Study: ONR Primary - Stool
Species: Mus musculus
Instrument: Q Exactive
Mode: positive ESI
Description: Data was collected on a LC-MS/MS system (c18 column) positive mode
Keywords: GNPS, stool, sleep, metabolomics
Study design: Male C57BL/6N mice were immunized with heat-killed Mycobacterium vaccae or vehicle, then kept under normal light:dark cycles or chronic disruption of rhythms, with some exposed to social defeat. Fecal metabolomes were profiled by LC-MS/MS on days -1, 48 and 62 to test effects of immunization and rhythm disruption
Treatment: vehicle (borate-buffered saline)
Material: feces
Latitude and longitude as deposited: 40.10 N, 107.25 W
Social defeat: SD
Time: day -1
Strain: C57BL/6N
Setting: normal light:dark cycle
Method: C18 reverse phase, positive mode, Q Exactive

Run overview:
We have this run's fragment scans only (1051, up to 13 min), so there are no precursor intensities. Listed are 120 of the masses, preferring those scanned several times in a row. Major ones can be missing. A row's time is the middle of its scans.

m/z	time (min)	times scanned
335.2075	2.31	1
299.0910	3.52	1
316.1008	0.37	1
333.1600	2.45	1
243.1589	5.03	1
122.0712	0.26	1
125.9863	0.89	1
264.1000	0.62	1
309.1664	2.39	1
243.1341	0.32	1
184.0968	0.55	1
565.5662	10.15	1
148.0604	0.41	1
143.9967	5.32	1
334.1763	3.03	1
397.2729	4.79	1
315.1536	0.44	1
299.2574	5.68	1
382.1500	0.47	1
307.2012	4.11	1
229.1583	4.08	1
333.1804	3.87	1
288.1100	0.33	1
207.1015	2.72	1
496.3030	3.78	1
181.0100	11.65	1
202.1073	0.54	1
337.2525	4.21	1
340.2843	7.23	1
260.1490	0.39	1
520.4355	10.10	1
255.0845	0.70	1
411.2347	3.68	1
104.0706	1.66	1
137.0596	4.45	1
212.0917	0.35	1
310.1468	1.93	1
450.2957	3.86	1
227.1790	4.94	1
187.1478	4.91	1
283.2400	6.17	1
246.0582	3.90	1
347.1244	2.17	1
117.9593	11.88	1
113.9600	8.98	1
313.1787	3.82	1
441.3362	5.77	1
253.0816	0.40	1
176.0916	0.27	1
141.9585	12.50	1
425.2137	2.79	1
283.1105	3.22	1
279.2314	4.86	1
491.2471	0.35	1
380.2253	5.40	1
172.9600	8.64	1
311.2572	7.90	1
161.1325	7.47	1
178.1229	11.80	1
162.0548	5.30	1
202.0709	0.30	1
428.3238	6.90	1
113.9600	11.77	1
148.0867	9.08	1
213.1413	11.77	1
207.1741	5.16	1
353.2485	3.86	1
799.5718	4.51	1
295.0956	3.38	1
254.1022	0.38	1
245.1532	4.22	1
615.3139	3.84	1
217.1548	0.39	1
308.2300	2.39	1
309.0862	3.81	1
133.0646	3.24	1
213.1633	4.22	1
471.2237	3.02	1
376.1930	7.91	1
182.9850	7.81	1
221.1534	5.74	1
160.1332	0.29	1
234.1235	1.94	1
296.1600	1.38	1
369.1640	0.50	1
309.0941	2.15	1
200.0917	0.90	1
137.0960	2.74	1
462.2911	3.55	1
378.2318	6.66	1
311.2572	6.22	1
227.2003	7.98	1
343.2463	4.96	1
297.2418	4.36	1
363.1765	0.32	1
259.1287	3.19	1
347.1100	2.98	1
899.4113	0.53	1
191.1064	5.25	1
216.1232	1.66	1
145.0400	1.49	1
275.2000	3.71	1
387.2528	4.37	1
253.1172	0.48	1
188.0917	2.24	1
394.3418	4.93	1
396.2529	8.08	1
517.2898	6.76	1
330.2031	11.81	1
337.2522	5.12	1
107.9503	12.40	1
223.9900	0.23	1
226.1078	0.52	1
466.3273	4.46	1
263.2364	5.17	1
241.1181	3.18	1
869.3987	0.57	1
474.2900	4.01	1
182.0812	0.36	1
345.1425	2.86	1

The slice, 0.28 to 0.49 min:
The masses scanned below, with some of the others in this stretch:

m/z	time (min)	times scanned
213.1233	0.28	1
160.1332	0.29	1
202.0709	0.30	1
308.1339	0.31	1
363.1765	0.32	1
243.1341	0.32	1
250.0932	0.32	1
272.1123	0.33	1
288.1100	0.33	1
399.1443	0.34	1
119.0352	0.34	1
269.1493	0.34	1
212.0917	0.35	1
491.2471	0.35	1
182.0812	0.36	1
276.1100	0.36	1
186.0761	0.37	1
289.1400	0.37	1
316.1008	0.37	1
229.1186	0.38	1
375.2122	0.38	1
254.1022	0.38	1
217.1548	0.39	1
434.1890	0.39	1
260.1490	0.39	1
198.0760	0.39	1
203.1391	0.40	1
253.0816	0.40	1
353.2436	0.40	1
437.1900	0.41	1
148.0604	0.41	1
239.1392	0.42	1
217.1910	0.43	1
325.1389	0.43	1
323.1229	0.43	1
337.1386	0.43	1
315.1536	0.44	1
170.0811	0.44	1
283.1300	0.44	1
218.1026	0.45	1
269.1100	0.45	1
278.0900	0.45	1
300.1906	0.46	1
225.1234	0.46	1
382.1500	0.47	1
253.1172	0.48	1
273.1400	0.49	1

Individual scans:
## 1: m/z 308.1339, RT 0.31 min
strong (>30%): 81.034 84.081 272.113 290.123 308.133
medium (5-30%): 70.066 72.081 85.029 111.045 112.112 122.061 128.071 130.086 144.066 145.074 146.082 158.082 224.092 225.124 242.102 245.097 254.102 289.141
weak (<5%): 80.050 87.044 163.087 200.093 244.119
Likely formula C12H21NO8 ([M+H]+, ion C12H22NO8+). (p = 0.73).
Peaks:
- 308.133 C12H22NO8+ precursor
- 290.123 C12H20NO7+ (H2O lost)
- 272.113 C12H18NO6+ (2 H2O lost)
- 254.102 C12H16NO5+ (3 H2O lost)
- 242.102 C11H16NO5+
- 224.092 C11H14NO4+
- 158.082 C7H12NO3+
- 146.082 C6H12NO3+
- 144.066 C6H10NO3+
- 130.086 C6H12NO2+
- 128.071 C6H10NO2+
- 122.061 C7H8NO+
- 112.112 C7H14N+
- 111.045 C6H7O2+
- 87.044 C4H7O2+
- 85.029 C4H5O2+
- 84.081 C5H10N+
- 81.034 C5H5O+
- 80.050 C5H6N+
- 72.081 C4H10N+
- 70.066 C4H8N+

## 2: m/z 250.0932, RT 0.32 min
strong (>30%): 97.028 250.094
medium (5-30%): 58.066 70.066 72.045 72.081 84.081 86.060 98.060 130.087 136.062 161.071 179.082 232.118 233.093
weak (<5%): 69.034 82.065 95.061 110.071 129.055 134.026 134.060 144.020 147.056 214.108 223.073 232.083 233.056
Tentative composition C10H12N5O3+. (p = 0.52).
Peaks:
- 250.094 C10H12N5O3+ precursor
- 232.083 C10H10N5O2+ (H2O lost)
- 179.082 C9H11N2O2+ (CHN3O lost)
- 161.071 C9H9N2O+ (CH3N3O2 lost)
- 147.056 C8H7N2O+
- 136.062 C5H6N5+
- 134.060 C8H8NO+
- 129.055 C6H9O3+
- 110.071 C5H8N3+
- 98.060 C5H8NO+
- 97.028 C5H5O2+
- 95.061 C5H7N2+
- 86.060 C4H8NO+
- 82.065 C5H8N+
- 72.045 C3H6NO+
- 70.066 C4H8N+
- 69.034 C4H5O+
- 58.066 C3H8N+

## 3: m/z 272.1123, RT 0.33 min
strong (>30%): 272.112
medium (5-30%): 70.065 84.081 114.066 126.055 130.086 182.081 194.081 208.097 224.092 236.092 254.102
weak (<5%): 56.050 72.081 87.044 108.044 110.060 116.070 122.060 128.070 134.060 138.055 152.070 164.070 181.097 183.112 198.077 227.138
Appears at about the same time as scan 1, and the two masses fit one molecule, C12H21NO8, as [M+H]+ there and [M+H-2H2O]+ here. That would make the ion C12H18NO6+.
Peaks:
- 272.112 C12H18NO6+ precursor
- 254.102 C12H16NO5+ (H2O lost)
- 236.092 C12H14NO4+ (2 H2O lost)
- 224.092 C11H14NO4+ (CH4O2 lost)
- 208.097 C11H14NO3+ (CH2O2 + H2O lost)
- 198.077 C9H12NO4+ (C3H6O2 lost)
- 194.081 C10H12NO3+ (C2H6O3 lost)
- 182.081 C9H12NO3+ (C3H6O3 lost)
- 164.070 C9H10NO2+
- 152.070 C8H10NO2+
- 138.055 C7H8NO2+
- 134.060 C8H8NO+
- 130.086 C6H12NO2+
- 128.070 C6H10NO2+
- 126.055 C6H8NO2+
- 122.060 C7H8NO+
- 116.070 C5H10NO2+
- 110.060 C6H8NO+
- 108.044 C6H6NO+
- 87.044 C4H7O2+
- 84.081 C5H10N+
- 72.081 C4H10N+
- 70.065 C4H8N+
- 56.050 C3H6N+

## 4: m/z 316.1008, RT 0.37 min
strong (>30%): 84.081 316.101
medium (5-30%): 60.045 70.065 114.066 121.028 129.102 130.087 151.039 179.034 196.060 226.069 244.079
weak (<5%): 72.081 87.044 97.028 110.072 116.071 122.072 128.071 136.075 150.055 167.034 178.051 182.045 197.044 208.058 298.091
Tentatively N-Acetylmuramic Acid, CC(=O)NC1C(O)OC(CO)C(O)C1OC(C)C(=O)O (C11H19NO8, [M+Na]+). (p = 0.63). Likely class: Organooxygen compounds.
Peaks:
- 316.101 C11H19NNaO8+ precursor
- 244.079 C8H15NNaO6+ (C3H4O2 lost)
- 226.069 C8H13NNaO5+ (C3H6O3 lost)
- 208.058 C8H11NNaO4+
- 197.044 C9H9O5+
- 196.060 C9H10NO4+
- 182.045 C8H8NO4+
- 179.034 C9H7O4+
- 178.051 C9H8NO3+
- 167.034 C8H7O4+
- 151.039 C8H7O3+
- 150.055 C8H8NO2+
- 136.075 C8H10NO+
- 130.087 C6H12NO2+
- 128.071 C6H10NO2+
- 122.072 C8H10O+•
- 121.028 C7H5O2+
- 116.071 C5H10NO2+
- 97.028 C5H5O2+
- 87.044 C4H7O2+
- 84.081 C5H10N+
- 72.081 C4H10N+
- 70.065 C4H8N+
- 60.045 C2H6NO+
Possible structures for C11H19NO8 [M+Na]+ (probability):
- 0.76 N-Acetylmuramic Acid, CC(=O)NC1C(O)OC(CO)C(O)C1OC(C)C(=O)O
- 0.24 other

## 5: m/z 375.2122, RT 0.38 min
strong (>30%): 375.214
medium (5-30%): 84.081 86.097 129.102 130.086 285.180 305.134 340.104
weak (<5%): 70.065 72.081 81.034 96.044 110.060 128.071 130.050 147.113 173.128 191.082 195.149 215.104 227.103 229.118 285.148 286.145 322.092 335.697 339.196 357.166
Fragments with one fitting formula: 147.113 C6H15N2O2+, 130.086 C6H12NO2+, 130.050 C5H8NO3+, 129.102 C6H13N2O+, 128.071 C6H10NO2+, 110.060 C6H8NO+, 96.044 C5H6NO+, 86.097 C5H12N+, 84.081 C5H10N+, 81.034 C5H5O+, 72.081 C4H10N+, 70.065 C4H8N+. Commonly read as 86.097 (leucine or isoleucine immonium), 84.081 (lysine or pipecolate immonium), though other structures fit. Ranked ion formulas (unconfirmed): C17H31N2O7+ 0.41. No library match.

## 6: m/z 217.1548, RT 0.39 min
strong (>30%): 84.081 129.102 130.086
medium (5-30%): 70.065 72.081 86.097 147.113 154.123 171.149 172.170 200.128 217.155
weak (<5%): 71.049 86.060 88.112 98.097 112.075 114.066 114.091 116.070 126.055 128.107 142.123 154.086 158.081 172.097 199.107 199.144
Likely formula C10H20N2O3 ([M+H]+, ion C10H21N2O3+). (p = 0.93). Likely class: Carboxylic acids and derivatives.
Peaks:
- 217.155 C10H21N2O3+ precursor
- 200.128 C10H18NO3+ (NH3 lost)
- 171.149 C9H19N2O+ (CH2O2 lost)
- 158.081 C7H12NO3+ (C3H9N lost)
- 154.123 C9H16NO+ (CH5NO2 lost)
- 147.113 C6H15N2O2+ (C4H6O lost)
- 130.086 C6H12NO2+ (C4H9NO lost)
- 129.102 C6H13N2O+ (C4H8O2 lost)
- 128.107 C7H14NO+ (C3H7NO2 lost)
- 98.097 C6H12N+
- 86.097 C5H12N+
- 84.081 C5H10N+
- 72.081 C4H10N+
- 70.065 C4H8N+
Possible structures for C10H20N2O3 [M+H]+ (probability):
- 0.12 Lys-C4:0, CCCC(=O)NC(CCCCN)C(=O)O
- 0.88 other

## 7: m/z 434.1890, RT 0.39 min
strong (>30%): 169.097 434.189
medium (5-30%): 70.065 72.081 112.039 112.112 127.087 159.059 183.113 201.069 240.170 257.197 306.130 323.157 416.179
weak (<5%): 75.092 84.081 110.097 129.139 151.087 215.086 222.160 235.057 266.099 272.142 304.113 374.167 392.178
Likely formula C17H31N5O4S2 ([M+H]+, ion C17H32N5O4S2+). (p = 0.87). Likely class: Carboxylic acids and derivatives.
Peaks:
- 434.189 C17H32N5O4S2+ precursor
- 416.179 C17H30N5O3S2+ (H2O lost)
- 392.178 C15H30N5O3S2+ (C2H2O lost)
- 374.167 C15H28N5O2S2+ (C2H4O2 lost)
- 323.157 C12H27N4O2S2+
- 306.130 C12H24N3O2S2+
- 272.142 C12H22N3O2S+
- 266.099 C9H20N3O2S2+
- 257.197 C12H25N4O2+
- 240.170 C12H22N3O2+
- 222.160 C12H20N3O+
- 183.113 C9H15N2O2+
- 169.097 C8H13N2O2+
- 159.059 C6H11N2OS+
- 151.087 C8H11N2O+
- 129.139 C7H17N2+
- 127.087 C6H11N2O+
- 112.112 C7H14N+
- 112.039 C5H6NO2+
- 110.097 C7H12N+
- 84.081 C5H10N+
- 75.092 C3H11N2+
- 72.081 C4H10N+
- 70.065 C4H8N+

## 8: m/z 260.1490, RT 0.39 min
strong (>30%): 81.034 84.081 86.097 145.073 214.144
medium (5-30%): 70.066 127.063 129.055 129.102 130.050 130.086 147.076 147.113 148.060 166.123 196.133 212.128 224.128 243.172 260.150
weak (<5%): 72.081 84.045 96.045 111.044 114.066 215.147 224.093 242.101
Tentative composition C12H22NO5+. (p = 0.78).
Peaks:
- 260.150 C12H22NO5+ precursor
- 224.128 C12H18NO3+ (2 H2O lost)
- 214.144 C11H20NO3+ (CH2O2 lost)
- 212.128 C11H18NO3+ (CH4O2 lost)
- 196.133 C11H18NO2+ (CH2O2 + H2O lost)
- 166.123 C10H16NO+ (C2H6O4 lost)
- 148.060 C5H10NO4+
- 130.086 C6H12NO2+
- 130.050 C5H8NO3+
- 129.055 C6H9O3+
- 111.044 C6H7O2+
- 86.097 C5H12N+
- 84.081 C5H10N+
- 81.034 C5H5O+
- 70.066 C4H8N+

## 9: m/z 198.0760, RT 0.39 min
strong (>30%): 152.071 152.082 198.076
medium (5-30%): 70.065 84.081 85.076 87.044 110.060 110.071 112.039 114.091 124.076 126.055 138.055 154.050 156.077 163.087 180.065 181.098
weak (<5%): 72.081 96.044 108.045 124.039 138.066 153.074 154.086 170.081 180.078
Composition C9H12NO4+; not identified further. (p = 0.99).
Peaks:
- 198.076 C9H12NO4+ precursor
- 180.065 C9H10NO3+ (H2O lost)
- 170.081 C8H12NO3+ (CO lost)
- 154.086 C8H12NO2+ (CO2 lost)
- 154.050 C7H8NO3+ (C2H4O lost)
- 152.071 C8H10NO2+ (CH2O2 lost)
- 138.055 C7H8NO2+ (C2H4O2 lost)
- 126.055 C6H8NO2+ (C3H4O2 lost)
- 124.076 C7H10NO+ (C2H2O3 lost)
- 124.039 C6H6NO2+ (C3H6O2 lost)
- 114.091 C6H12NO+ (C3O3 lost)
- 112.039 C5H6NO2+ (C4H6O2 lost)
- 110.060 C6H8NO+ (C3H4O3 lost)
- 108.045 C6H6NO+ (C3H6O3 lost)
- 96.044 C5H6NO+
- 87.044 C4H7O2+
- 84.081 C5H10N+
- 70.065 C4H8N+

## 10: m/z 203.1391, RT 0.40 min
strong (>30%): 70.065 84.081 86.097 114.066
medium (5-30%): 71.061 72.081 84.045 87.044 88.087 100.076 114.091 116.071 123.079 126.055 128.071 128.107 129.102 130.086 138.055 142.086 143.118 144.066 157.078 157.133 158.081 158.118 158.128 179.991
Likely formula C9H18N2O3 ([M+H]+, ion C9H19N2O3+). (p = 0.82).
Peaks:
- 158.118 C8H16NO2+ (CH3NO lost)
- 158.081 C7H12NO3+ (C2H7N lost)
- 157.133 C8H17N2O+ (CH2O2 lost)
- 144.066 C6H10NO3+ (C3H9N lost)
- 143.118 C7H15N2O+ (C2H4O2 lost)
- 142.086 C7H12NO2+ (C2H7NO lost)
- 130.086 C6H12NO2+ (C3H7NO lost)
- 129.102 C6H13N2O+ (C3H6O2 lost)
- 128.107 C7H14NO+ (C2H5NO2 lost)
- 128.071 C6H10NO2+ (C3H9NO lost)
- 126.055 C6H8NO2+
- 116.071 C5H10NO2+ (C4H9NO lost)
- 114.091 C6H12NO+ (C3H7NO2 lost)
- 100.076 C5H10NO+
- 87.044 C4H7O2+
- 86.097 C5H12N+
- 84.081 C5H10N+
- 84.045 C4H6NO+
- 72.081 C4H10N+
- 71.061 C3H7N2+
- 70.065 C4H8N+

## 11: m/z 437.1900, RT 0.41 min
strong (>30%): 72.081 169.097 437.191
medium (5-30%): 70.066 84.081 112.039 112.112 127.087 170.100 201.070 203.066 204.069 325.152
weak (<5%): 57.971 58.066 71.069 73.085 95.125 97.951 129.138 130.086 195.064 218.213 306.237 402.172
Fragments with one fitting formula: 169.097 C8H13N2O2+, 130.086 C6H12NO2+, 129.138 C7H17N2+, 127.087 C6H11N2O+, 112.112 C7H14N+, 112.039 C5H6NO2+, 84.081 C5H10N+, 72.081 C4H10N+, 70.066 C4H8N+, 58.066 C3H8N+. Commonly read as 84.081 (lysine or pipecolate immonium), 70.066 (proline immonium), though other structures fit. No confident formula. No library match.

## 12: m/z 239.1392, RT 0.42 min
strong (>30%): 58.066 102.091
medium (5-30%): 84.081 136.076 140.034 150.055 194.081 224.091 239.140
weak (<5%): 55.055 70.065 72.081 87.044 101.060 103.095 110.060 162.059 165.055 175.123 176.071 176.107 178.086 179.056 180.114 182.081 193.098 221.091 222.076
Likely formula C12H18N2O3 ([M+H]+, ion C12H19N2O3+). This scan alone may not settle the call. (p = 0.81).
Peaks:
- 239.140 C12H19N2O3+ precursor
- 194.081 C10H12NO3+ (C2H7N lost)
- 150.055 C8H8NO2+ (C4H11NO lost)
- 140.034 C6H6NO3+ (C6H13N lost)
- 136.076 C8H10NO+
- 102.091 C5H12NO+
- 84.081 C5H10N+
- 58.066 C3H8N+

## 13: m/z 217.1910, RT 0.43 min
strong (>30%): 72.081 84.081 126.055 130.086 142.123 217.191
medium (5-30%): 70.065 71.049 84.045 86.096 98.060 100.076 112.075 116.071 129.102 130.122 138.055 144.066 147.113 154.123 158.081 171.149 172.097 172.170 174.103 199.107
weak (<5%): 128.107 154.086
Tentatively CCCC(C)NC(CCCCN)C(=O)O (C11H24N2O2, [M+H]+). (p = 0.53).
Peaks:
- 217.191 C11H25N2O2+ precursor
- 172.170 C10H22NO+ (CH3NO lost)
- 171.149 C9H19N2O+ (C2H6O lost)
- 154.123 C9H16NO+
- 147.113 C6H15N2O2+ (C5H10 lost)
- 142.123 C8H16NO+ (C3H9NO lost)
- 130.122 C7H16NO+ (C4H9NO lost)
- 130.086 C6H12NO2+ (C5H13N lost)
- 129.102 C6H13N2O+ (C5H12O lost)
- 128.107 C7H14NO+ (C4H11NO lost)
- 116.071 C5H10NO2+
- 112.075 C6H10NO+
- 100.076 C5H10NO+
- 98.060 C5H8NO+
- 86.096 C5H12N+
- 84.081 C5H10N+
- 84.045 C4H6NO+
- 72.081 C4H10N+
- 71.049 C4H7O+
- 70.065 C4H8N+
Possible structures for C11H24N2O2 [M+H]+ (probability):
- 0.53 CCCC(C)NC(CCCCN)C(=O)O
- 0.05 2-amino-6-(pentan-2-ylamino)hexanoic acid, CCCC(C)NCCCCC(N)C(=O)O
- 0.42 other

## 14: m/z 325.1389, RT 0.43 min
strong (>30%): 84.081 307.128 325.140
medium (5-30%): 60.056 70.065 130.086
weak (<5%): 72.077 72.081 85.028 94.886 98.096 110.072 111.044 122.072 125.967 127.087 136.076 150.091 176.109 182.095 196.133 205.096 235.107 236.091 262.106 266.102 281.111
Tentative composition C15H21N2O6+. This scan alone may not settle the call. (p = 0.79).
Peaks:
- 325.140 C15H21N2O6+ precursor
- 307.128 C15H19N2O5+ (H2O lost)
- 266.102 C13H16NO5+ (C2H5NO lost)
- 235.107 C12H15N2O3+ (C3H6O3 lost)
- 196.133 C11H18NO2+
- 150.091 C9H12NO+
- 136.076 C8H10NO+
- 130.086 C6H12NO2+
- 127.087 C6H11N2O+
- 111.044 C6H7O2+
- 98.096 C6H12N+
- 85.028 C4H5O2+
- 84.081 C5H10N+
- 72.081 C4H10N+
- 70.065 C4H8N+

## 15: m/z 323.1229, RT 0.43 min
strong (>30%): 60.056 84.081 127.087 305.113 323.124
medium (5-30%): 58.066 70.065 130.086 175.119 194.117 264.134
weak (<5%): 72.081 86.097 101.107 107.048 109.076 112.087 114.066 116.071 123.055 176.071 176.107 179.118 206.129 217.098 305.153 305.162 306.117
Tentative composition C15H19N2O6+. This scan alone may not settle the call. (p = 0.74).
Peaks:
- 323.124 C15H19N2O6+ precursor
- 305.113 C15H17N2O5+ (H2O lost)
- 194.117 C11H16NO2+
- 130.086 C6H12NO2+
- 127.087 C6H11N2O+
- 84.081 C5H10N+
- 70.065 C4H8N+
- 58.066 C3H8N+

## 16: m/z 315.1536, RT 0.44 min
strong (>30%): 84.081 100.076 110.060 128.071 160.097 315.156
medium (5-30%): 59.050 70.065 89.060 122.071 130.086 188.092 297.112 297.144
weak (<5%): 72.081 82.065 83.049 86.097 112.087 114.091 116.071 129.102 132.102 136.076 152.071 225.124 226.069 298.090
Fragments with one fitting formula: 160.097 C7H14NO3+, 130.086 C6H12NO2+, 128.071 C6H10NO2+, 122.071 C6H8N3+, 110.060 C6H8NO+, 100.076 C5H10NO+, 89.060 C4H9O2+, 84.081 C5H10N+, 70.065 C4H8N+, 59.050 C3H7O+. Commonly read as 89.060 (polyethylene glycol unit), 84.081 (lysine or pipecolate immonium), though other structures fit. Ranked ion formulas (unconfirmed): C14H23N2O6+ 0.48. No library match.

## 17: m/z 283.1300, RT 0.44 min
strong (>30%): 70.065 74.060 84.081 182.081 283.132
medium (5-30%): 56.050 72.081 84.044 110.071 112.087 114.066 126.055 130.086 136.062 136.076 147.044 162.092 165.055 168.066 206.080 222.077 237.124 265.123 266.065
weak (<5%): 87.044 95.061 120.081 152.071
Fragments with one fitting formula: 168.066 C8H10NO3+, 136.076 C8H10NO+, 136.062 C5H6N5+, 130.086 C6H12NO2+, 126.055 C6H8NO2+, 114.066 C4H8N3O+, 112.087 C5H10N3+, 110.071 C5H8N3+, 84.081 C5H10N+, 84.044 C4H6NO+, 74.060 C3H8NO+, 72.081 C4H10N+, 70.065 C4H8N+, 56.050 C3H6N+. Commonly read as 136.076 (tyrosine immonium), 110.071 (histidine immonium), 84.081 (lysine or pipecolate immonium), though other structures fit. Ranked ion formulas (unconfirmed): C14H15N6O+ 0.27. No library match.

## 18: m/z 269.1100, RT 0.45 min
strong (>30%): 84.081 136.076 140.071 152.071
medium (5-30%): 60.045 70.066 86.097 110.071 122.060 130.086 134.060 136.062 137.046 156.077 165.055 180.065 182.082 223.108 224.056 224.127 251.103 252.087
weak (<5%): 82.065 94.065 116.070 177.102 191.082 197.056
Fragments with one fitting formula: 140.071 C7H10NO2+, 136.062 C5H6N5+, 130.086 C6H12NO2+, 86.097 C5H12N+, 84.081 C5H10N+, 70.066 C4H8N+, 60.045 C2H6NO+. Commonly read as 136.062 (protonated adenine), 84.081 (lysine or pipecolate immonium), 70.066 (proline immonium), though other structures fit. Ranked ion formulas (unconfirmed): C10H18N2NaO5+ 0.12. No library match.

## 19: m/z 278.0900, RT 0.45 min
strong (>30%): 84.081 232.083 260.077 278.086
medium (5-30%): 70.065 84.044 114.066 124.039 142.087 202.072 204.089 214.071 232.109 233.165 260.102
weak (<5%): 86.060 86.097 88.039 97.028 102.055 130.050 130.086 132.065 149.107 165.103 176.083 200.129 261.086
Fragments with one fitting formula: 142.087 C7H12NO2+, 124.039 C6H6NO2+, 114.066 C4H8N3O+, 84.081 C5H10N+, 84.044 C4H6NO+, 70.065 C4H8N+. Commonly read as 84.081 (lysine or pipecolate immonium), though other structures fit. No confident formula. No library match.

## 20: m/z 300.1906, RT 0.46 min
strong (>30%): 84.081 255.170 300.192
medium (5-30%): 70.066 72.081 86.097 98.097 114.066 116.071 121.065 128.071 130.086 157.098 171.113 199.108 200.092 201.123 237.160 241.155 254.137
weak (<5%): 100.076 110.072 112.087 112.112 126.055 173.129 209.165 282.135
Tentative composition C14H26N3O4+. This scan alone may not settle the call. (p = 0.72).
Peaks:
- 300.192 C14H26N3O4+ precursor
- 255.170 C13H23N2O3+ (CH3NO lost)
- 241.155 C12H21N2O3+ (C2H5NO lost)
- 237.160 C13H21N2O2+ (CH5NO2 lost)
- 209.165 C12H21N2O+ (C2H5NO3 lost)
- 201.123 C9H17N2O3+ (C5H9NO lost)
- 200.092 C9H14NO4+
- 199.108 C9H15N2O3+
- 173.129 C8H17N2O2+
- 171.113 C8H15N2O2+
- 157.098 C7H13N2O2+
- 130.086 C6H12NO2+
- 128.071 C6H10NO2+
- 126.055 C6H8NO2+
- 121.065 C8H9O+
- 116.071 C5H10NO2+
- 114.066 C4H8N3O+
- 112.112 C7H14N+
- 112.087 C5H10N3+
- 110.072 C5H8N3+
- 100.076 C5H10NO+
- 98.097 C6H12N+
- 86.097 C5H12N+
- 84.081 C5H10N+
- 72.081 C4H10N+
- 70.066 C4H8N+

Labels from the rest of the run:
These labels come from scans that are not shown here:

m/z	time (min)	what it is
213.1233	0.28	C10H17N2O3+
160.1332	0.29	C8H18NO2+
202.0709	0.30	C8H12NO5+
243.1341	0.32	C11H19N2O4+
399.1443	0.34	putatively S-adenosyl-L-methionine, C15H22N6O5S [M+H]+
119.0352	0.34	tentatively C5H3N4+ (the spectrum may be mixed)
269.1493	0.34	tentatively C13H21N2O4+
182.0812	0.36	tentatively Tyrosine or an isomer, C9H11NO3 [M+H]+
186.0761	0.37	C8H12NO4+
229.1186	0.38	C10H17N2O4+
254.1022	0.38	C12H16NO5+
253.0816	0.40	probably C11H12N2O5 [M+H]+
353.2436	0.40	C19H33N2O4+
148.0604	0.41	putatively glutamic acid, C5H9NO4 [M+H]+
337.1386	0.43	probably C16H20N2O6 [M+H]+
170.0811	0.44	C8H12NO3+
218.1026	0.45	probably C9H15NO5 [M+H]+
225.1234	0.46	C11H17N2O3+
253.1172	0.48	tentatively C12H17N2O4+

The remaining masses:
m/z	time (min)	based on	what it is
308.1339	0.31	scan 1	probably C12H21NO8 [M+H]+
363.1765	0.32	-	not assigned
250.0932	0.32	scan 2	tentatively C10H12N5O3+
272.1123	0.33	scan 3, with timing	probably [M+H-2H2O]+ of the molecule that gives 308.1339 (C12H21NO8)
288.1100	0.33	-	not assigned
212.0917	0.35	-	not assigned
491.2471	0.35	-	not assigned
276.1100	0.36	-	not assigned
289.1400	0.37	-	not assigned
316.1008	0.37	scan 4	tentatively N-Acetylmuramic Acid, C11H19NO8 [M+Na]+
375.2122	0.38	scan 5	not assigned
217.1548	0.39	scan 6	probably C10H20N2O3 [M+H]+
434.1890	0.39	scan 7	probably C17H31N5O4S2 [M+H]+
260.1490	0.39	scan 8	tentatively C12H22NO5+
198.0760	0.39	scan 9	C9H12NO4+
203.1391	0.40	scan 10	probably C9H18N2O3 [M+H]+
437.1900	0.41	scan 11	not assigned
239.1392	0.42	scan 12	probably C12H18N2O3 [M+H]+
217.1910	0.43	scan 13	tentatively CCCC(C)NC(CCCCN)C(=O)O, C11H24N2O2 [M+H]+
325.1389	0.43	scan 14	tentatively C15H21N2O6+
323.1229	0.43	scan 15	tentatively C15H19N2O6+
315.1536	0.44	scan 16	not assigned
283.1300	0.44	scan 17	not assigned
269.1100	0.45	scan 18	not assigned
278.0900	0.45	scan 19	not assigned
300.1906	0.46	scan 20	tentatively C14H26N3O4+
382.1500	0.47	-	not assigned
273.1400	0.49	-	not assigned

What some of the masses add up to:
- At 0.31 min, 2 masses probably come from one molecule, C12H21NO8: 308.1339 [M+H]+ and 272.1123 [M+H-2H2O]+.